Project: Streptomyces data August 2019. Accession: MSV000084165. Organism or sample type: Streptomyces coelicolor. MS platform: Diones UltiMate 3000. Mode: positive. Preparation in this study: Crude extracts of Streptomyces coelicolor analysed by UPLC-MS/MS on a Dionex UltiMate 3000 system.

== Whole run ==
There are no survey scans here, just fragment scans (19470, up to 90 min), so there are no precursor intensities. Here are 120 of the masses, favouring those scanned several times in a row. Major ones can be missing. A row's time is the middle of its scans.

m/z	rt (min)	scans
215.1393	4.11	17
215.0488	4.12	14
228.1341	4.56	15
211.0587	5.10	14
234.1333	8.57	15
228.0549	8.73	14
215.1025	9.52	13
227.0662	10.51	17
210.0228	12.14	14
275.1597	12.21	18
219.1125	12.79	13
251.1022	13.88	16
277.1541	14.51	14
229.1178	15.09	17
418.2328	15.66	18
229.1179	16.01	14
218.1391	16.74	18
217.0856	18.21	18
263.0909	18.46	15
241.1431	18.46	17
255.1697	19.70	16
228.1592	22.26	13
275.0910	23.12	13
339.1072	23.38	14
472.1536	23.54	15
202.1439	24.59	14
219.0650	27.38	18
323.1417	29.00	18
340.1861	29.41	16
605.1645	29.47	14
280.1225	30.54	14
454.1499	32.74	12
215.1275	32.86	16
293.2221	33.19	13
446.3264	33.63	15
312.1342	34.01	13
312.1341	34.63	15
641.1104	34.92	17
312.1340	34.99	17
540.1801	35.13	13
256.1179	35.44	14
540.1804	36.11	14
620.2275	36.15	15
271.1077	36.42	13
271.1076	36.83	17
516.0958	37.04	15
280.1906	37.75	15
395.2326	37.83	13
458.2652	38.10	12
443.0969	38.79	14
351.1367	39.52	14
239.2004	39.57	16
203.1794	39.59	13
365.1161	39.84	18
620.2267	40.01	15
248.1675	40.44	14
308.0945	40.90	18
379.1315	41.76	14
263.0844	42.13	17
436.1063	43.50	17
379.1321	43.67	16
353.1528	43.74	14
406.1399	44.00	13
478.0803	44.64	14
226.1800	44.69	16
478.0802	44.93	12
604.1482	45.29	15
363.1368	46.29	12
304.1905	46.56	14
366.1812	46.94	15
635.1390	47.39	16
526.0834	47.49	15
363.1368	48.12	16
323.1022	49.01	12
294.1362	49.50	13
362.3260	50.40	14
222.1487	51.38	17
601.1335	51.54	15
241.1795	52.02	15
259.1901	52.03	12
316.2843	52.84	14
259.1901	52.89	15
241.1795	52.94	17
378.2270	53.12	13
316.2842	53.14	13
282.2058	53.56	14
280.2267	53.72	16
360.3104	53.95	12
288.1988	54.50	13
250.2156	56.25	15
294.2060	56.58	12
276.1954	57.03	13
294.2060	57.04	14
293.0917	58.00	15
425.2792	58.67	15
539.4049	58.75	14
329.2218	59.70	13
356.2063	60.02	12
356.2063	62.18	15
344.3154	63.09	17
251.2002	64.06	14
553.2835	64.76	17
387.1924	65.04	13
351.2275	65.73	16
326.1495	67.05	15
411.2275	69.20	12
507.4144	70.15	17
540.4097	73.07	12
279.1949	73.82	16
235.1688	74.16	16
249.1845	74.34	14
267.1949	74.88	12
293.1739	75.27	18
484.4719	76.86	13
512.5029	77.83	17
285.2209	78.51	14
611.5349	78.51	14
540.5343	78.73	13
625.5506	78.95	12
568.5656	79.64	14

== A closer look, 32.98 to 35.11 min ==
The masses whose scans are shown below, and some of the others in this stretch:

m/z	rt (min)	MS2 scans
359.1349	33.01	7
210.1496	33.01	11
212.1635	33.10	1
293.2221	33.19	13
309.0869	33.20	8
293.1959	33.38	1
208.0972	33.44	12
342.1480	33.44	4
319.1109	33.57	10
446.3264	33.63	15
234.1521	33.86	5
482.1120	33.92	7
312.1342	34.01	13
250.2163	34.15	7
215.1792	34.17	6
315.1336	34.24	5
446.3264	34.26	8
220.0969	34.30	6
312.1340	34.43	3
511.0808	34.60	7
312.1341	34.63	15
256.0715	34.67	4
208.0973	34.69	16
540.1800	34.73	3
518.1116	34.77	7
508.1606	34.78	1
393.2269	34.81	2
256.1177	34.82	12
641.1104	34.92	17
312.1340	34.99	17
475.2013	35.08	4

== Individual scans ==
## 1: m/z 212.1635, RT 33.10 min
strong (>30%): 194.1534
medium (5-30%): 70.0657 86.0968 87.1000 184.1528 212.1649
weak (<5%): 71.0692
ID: C12H22NO2+; most likely C12H21NO2 as [M+H]+. No structure assigned.
Fragment ions:
  212.1649: precursor
  194.1534: C12H20NO+
  86.0968: C5H12N+
  70.0657: C4H8N+

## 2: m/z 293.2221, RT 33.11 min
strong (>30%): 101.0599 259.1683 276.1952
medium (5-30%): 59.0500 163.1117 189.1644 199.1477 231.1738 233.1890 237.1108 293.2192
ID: Ion formula C17H29N2O2+; adduct and structure open.
Fragment ions:
  293.2192: precursor
  276.1952: C17H26NO2+
  233.1890: C16H25O+
  231.1738: C16H23O+
  199.1477: C15H19+
  189.1644: C14H21+
  163.1117: C11H15O+
  101.0599: C5H9O2+
  59.0500: C3H7O+

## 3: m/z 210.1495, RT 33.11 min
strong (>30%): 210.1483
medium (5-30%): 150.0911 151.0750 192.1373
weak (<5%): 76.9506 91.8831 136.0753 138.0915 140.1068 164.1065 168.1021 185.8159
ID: C12H20NO2+; most likely C12H19NO2 as [M+H]+. No structure assigned.
Fragment ions:
  210.1483: precursor
  192.1373: C12H18NO+
  168.1021: C9H14NO2+
  164.1065: C10H14NO+
  151.0750: C9H11O2+
  150.0911: C9H12NO+
  140.1068: C8H14NO+
  138.0915: C8H12NO+
  136.0753: C8H10NO+
Ranked candidates for C12H19NO2 [M+H]+:
  CCCN=CC1=C(O)CC(C)(C)CC1=O (23%)
  3-amino-2-butanoyl-5,5-dimethylcyclohex-2-en-1-one, CCCC(=O)C1=C(N)CC(C)(C)CC1=O (10%)
  not listed (67%)

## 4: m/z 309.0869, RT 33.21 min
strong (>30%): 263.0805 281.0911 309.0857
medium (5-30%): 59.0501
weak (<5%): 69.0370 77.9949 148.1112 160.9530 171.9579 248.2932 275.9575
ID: Tentatively Flazin, O=C(O)c1cc2c([nH]c3ccccc32)c(-c2ccc(CO)o2)n1 (C17H12N2O4, [M+H]+).
Fragment ions:
  309.0857: precursor
  281.0911: C16H13N2O3+
  263.0805: C16H11N2O2+
Ranked candidates for C17H12N2O4 [M+H]+:
  Flazin, O=C(O)c1cc2c([nH]c3ccccc32)c(-c2ccc(CO)o2)n1 (64%)
  O=C(O)c1ccc2c(=O)n3c(c(O)c2n1)-c1ccccc1CC3 (3%)
  not listed (33%)

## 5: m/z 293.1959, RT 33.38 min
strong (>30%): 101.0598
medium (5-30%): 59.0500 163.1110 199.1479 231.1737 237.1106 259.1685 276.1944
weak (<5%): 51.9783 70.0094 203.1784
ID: Ion formula probably C14H29O6+.
Fragment ions:
  163.1110: C11H15O+
  101.0598: C5H9O2+
  59.0500: C3H7O+

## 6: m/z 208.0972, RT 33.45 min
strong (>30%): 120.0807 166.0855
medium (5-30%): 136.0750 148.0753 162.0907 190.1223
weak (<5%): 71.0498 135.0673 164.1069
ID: [M+H]+ of C11H13NO3; probably N-acetylphenylalanine, CC(=O)NC(Cc1ccccc1)C(=O)O or a near isomer. Likely class: Carboxylic acids and derivatives.
Fragment ions:
  166.0855: C9H12NO2+
  164.1069: C10H14NO+
  162.0907: C10H12NO+
  148.0753: C9H10NO+
  136.0750: C8H10NO+
  120.0807: C8H10N+
Ranked candidates for C11H13NO3 [M+H]+:
  N-acetylphenylalanine, CC(=O)NC(Cc1ccccc1)C(=O)O (45%)
  not listed (55%)

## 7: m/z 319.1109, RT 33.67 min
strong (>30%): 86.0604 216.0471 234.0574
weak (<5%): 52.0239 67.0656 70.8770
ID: Ion formula probably C16H19N2O3S+.
Fragment ions:
  234.0574: C12H12NO2S+
  216.0471: C12H10NOS+
  86.0604: C4H8NO+

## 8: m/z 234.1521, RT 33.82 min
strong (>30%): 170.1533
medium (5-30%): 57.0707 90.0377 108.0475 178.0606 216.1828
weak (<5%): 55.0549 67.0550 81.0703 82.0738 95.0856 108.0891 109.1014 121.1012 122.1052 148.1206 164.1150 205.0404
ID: C11H24NO2S+; most likely C11H23NO2S as [M+H]+. No structure assigned.
Fragment ions:
  170.1533: C10H20NO+
  121.1012: C9H13+
  109.1014: C8H13+
  108.0475: C3H10NOS+
  95.0856: C7H11+
  90.0377: C3H8NS+
  67.0550: C5H7+
  57.0707: C4H9+

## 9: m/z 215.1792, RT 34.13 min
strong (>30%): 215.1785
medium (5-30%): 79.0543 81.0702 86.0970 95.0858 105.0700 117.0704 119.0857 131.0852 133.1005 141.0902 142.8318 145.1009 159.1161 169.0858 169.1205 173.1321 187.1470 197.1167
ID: Neutral losses: C2H4 to 187.1470, C3H6 to 173.1321, C4H8 to 159.1161. Fragments with one fitting formula: 173.1321 C13H17+, 159.1161 C12H15+, 145.1009 C11H13+, 133.1005 C10H13+, 131.0852 C10H11+, 119.0857 C9H11+, 117.0704 C9H9+, 105.0700 C8H9+, 95.0858 C7H11+, 81.0702 C6H9+, 79.0543 C6H7+.

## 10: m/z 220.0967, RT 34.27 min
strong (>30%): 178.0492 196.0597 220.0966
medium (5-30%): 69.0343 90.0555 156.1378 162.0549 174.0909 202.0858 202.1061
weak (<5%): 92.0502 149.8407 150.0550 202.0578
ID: Ion formula probably C12H14NO3+.

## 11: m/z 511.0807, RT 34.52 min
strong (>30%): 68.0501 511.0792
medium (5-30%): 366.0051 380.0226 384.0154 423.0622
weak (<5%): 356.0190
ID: Fragments with one fitting formula: 68.0501 C4H6N+. Ranked ion formulas (unconfirmed): C18H18F3N2O12+ 0.20.

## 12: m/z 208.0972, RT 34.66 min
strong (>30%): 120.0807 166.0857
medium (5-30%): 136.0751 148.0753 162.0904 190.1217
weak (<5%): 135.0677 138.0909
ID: [M+H]+ of C11H13NO3; probably N-acetylphenylalanine, CC(=O)NC(Cc1ccccc1)C(=O)O or a near isomer. Likely class: Carboxylic acids and derivatives.
Fragment ions:
  166.0857: C9H12NO2+
  162.0904: C10H12NO+
  148.0753: C9H10NO+
  136.0751: C8H10NO+
  120.0807: C8H10N+
Ranked candidates for C11H13NO3 [M+H]+:
  N-acetylphenylalanine, CC(=O)NC(Cc1ccccc1)C(=O)O (45%)
  not listed (55%)

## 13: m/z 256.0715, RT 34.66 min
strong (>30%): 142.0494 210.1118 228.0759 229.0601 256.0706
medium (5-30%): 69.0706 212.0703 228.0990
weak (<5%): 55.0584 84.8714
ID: Ion formula probably C13H10N3O3+.

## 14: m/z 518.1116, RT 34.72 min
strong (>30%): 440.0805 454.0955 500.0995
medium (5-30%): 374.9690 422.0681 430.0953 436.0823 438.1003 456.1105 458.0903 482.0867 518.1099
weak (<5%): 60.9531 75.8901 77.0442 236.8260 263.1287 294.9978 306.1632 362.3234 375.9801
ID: Ion formula probably C24H24NO10S+.
Fragment ions:
  518.1099: precursor
  500.0995: C24H22NO9S+
  482.0867: C24H20NO8S+
  458.0903: C22H20NO8S+
  456.1105: C23H22NO7S+
  454.0955: C23H20NO7S+
  440.0805: C22H18NO7S+
  438.1003: C23H20NO6S+
  436.0823: C23H18NO6S+
  430.0953: C21H20NO7S+
  422.0681: C22H16NO6S+

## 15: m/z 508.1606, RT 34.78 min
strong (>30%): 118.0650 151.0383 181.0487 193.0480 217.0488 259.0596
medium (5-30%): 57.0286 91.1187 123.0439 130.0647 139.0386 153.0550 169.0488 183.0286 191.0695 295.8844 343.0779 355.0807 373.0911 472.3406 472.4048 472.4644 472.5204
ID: Ion formula probably C27H26NO9+.
Fragment ions:
  373.0911: C19H17O8+
  355.0807: C19H15O7+
  259.0596: C14H11O5+
  217.0488: C12H9O4+
  193.0480: C10H9O4+
  191.0695: C11H11O3+
  183.0286: C8H7O5+
  181.0487: C9H9O4+
  169.0488: C8H9O4+
  153.0550: C8H9O3+
  151.0383: C8H7O3+
  139.0386: C7H7O3+
  130.0647: C9H8N+
  123.0439: C7H7O2+
  118.0650: C8H8N+

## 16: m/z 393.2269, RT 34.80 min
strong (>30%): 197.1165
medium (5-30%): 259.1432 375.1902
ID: Ion formula probably C22H33O6+.
Fragment ions:
  197.1165: C11H17O3+

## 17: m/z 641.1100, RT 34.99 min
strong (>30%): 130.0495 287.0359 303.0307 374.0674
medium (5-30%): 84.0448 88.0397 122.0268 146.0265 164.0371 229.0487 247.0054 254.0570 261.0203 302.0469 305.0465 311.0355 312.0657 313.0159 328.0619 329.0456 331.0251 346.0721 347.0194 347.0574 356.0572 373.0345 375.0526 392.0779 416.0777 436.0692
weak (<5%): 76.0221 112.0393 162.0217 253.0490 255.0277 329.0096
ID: Fragments with one fitting formula: 130.0495 C5H8NO3+, 88.0397 C3H6NO2+, 84.0448 C4H6NO+.

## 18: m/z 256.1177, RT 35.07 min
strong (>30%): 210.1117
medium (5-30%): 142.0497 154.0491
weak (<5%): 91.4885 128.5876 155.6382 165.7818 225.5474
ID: C12H18NO5+; most likely C12H17NO5 as [M+H]+. No structure assigned.
Fragment ions:
  210.1117: C11H16NO3+
  154.0491: C7H8NO3+
  142.0497: C6H8NO3+

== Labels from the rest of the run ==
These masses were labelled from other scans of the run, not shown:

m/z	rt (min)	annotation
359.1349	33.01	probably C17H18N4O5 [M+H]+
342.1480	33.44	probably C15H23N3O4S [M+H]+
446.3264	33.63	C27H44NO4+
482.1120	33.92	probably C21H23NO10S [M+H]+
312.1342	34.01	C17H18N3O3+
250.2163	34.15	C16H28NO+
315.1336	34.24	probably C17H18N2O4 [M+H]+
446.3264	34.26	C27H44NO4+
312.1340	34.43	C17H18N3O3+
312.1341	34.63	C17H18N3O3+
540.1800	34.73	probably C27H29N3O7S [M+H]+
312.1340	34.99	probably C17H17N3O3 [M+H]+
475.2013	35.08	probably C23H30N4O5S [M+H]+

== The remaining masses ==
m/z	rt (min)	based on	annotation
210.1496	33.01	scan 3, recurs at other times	probably C12H19NO2 [M+H]+ (perhaps background, or a peak's tail)
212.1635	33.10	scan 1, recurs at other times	probably C12H21NO2 [M+H]+ (perhaps background, or a peak's tail)
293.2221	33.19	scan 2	C17H29N2O2+
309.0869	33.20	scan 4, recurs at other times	tentatively Flazin, C17H12N2O4 [M+H]+ (perhaps background, or a peak's tail)
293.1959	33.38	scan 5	tentatively C14H29O6+
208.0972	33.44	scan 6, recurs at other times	likely N-acetylphenylalanine or an isomer, C11H13NO3 [M+H]+ (perhaps background, or a peak's tail)
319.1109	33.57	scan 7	tentatively C16H19N2O3S+
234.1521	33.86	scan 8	probably C11H23NO2S [M+H]+
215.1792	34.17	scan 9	unknown
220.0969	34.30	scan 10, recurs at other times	tentatively C12H14NO3+ (perhaps background, or a peak's tail)
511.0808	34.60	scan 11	unknown
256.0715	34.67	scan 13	tentatively C13H10N3O3+
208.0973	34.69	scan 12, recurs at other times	likely N-acetylphenylalanine or an isomer, C11H13NO3 [M+H]+ (perhaps background, or a peak's tail)
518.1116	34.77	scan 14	tentatively C24H24NO10S+
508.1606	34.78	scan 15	tentatively C27H26NO9+
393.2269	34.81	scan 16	tentatively C22H33O6+
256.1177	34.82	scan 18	probably C12H17NO5 [M+H]+
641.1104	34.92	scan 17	unknown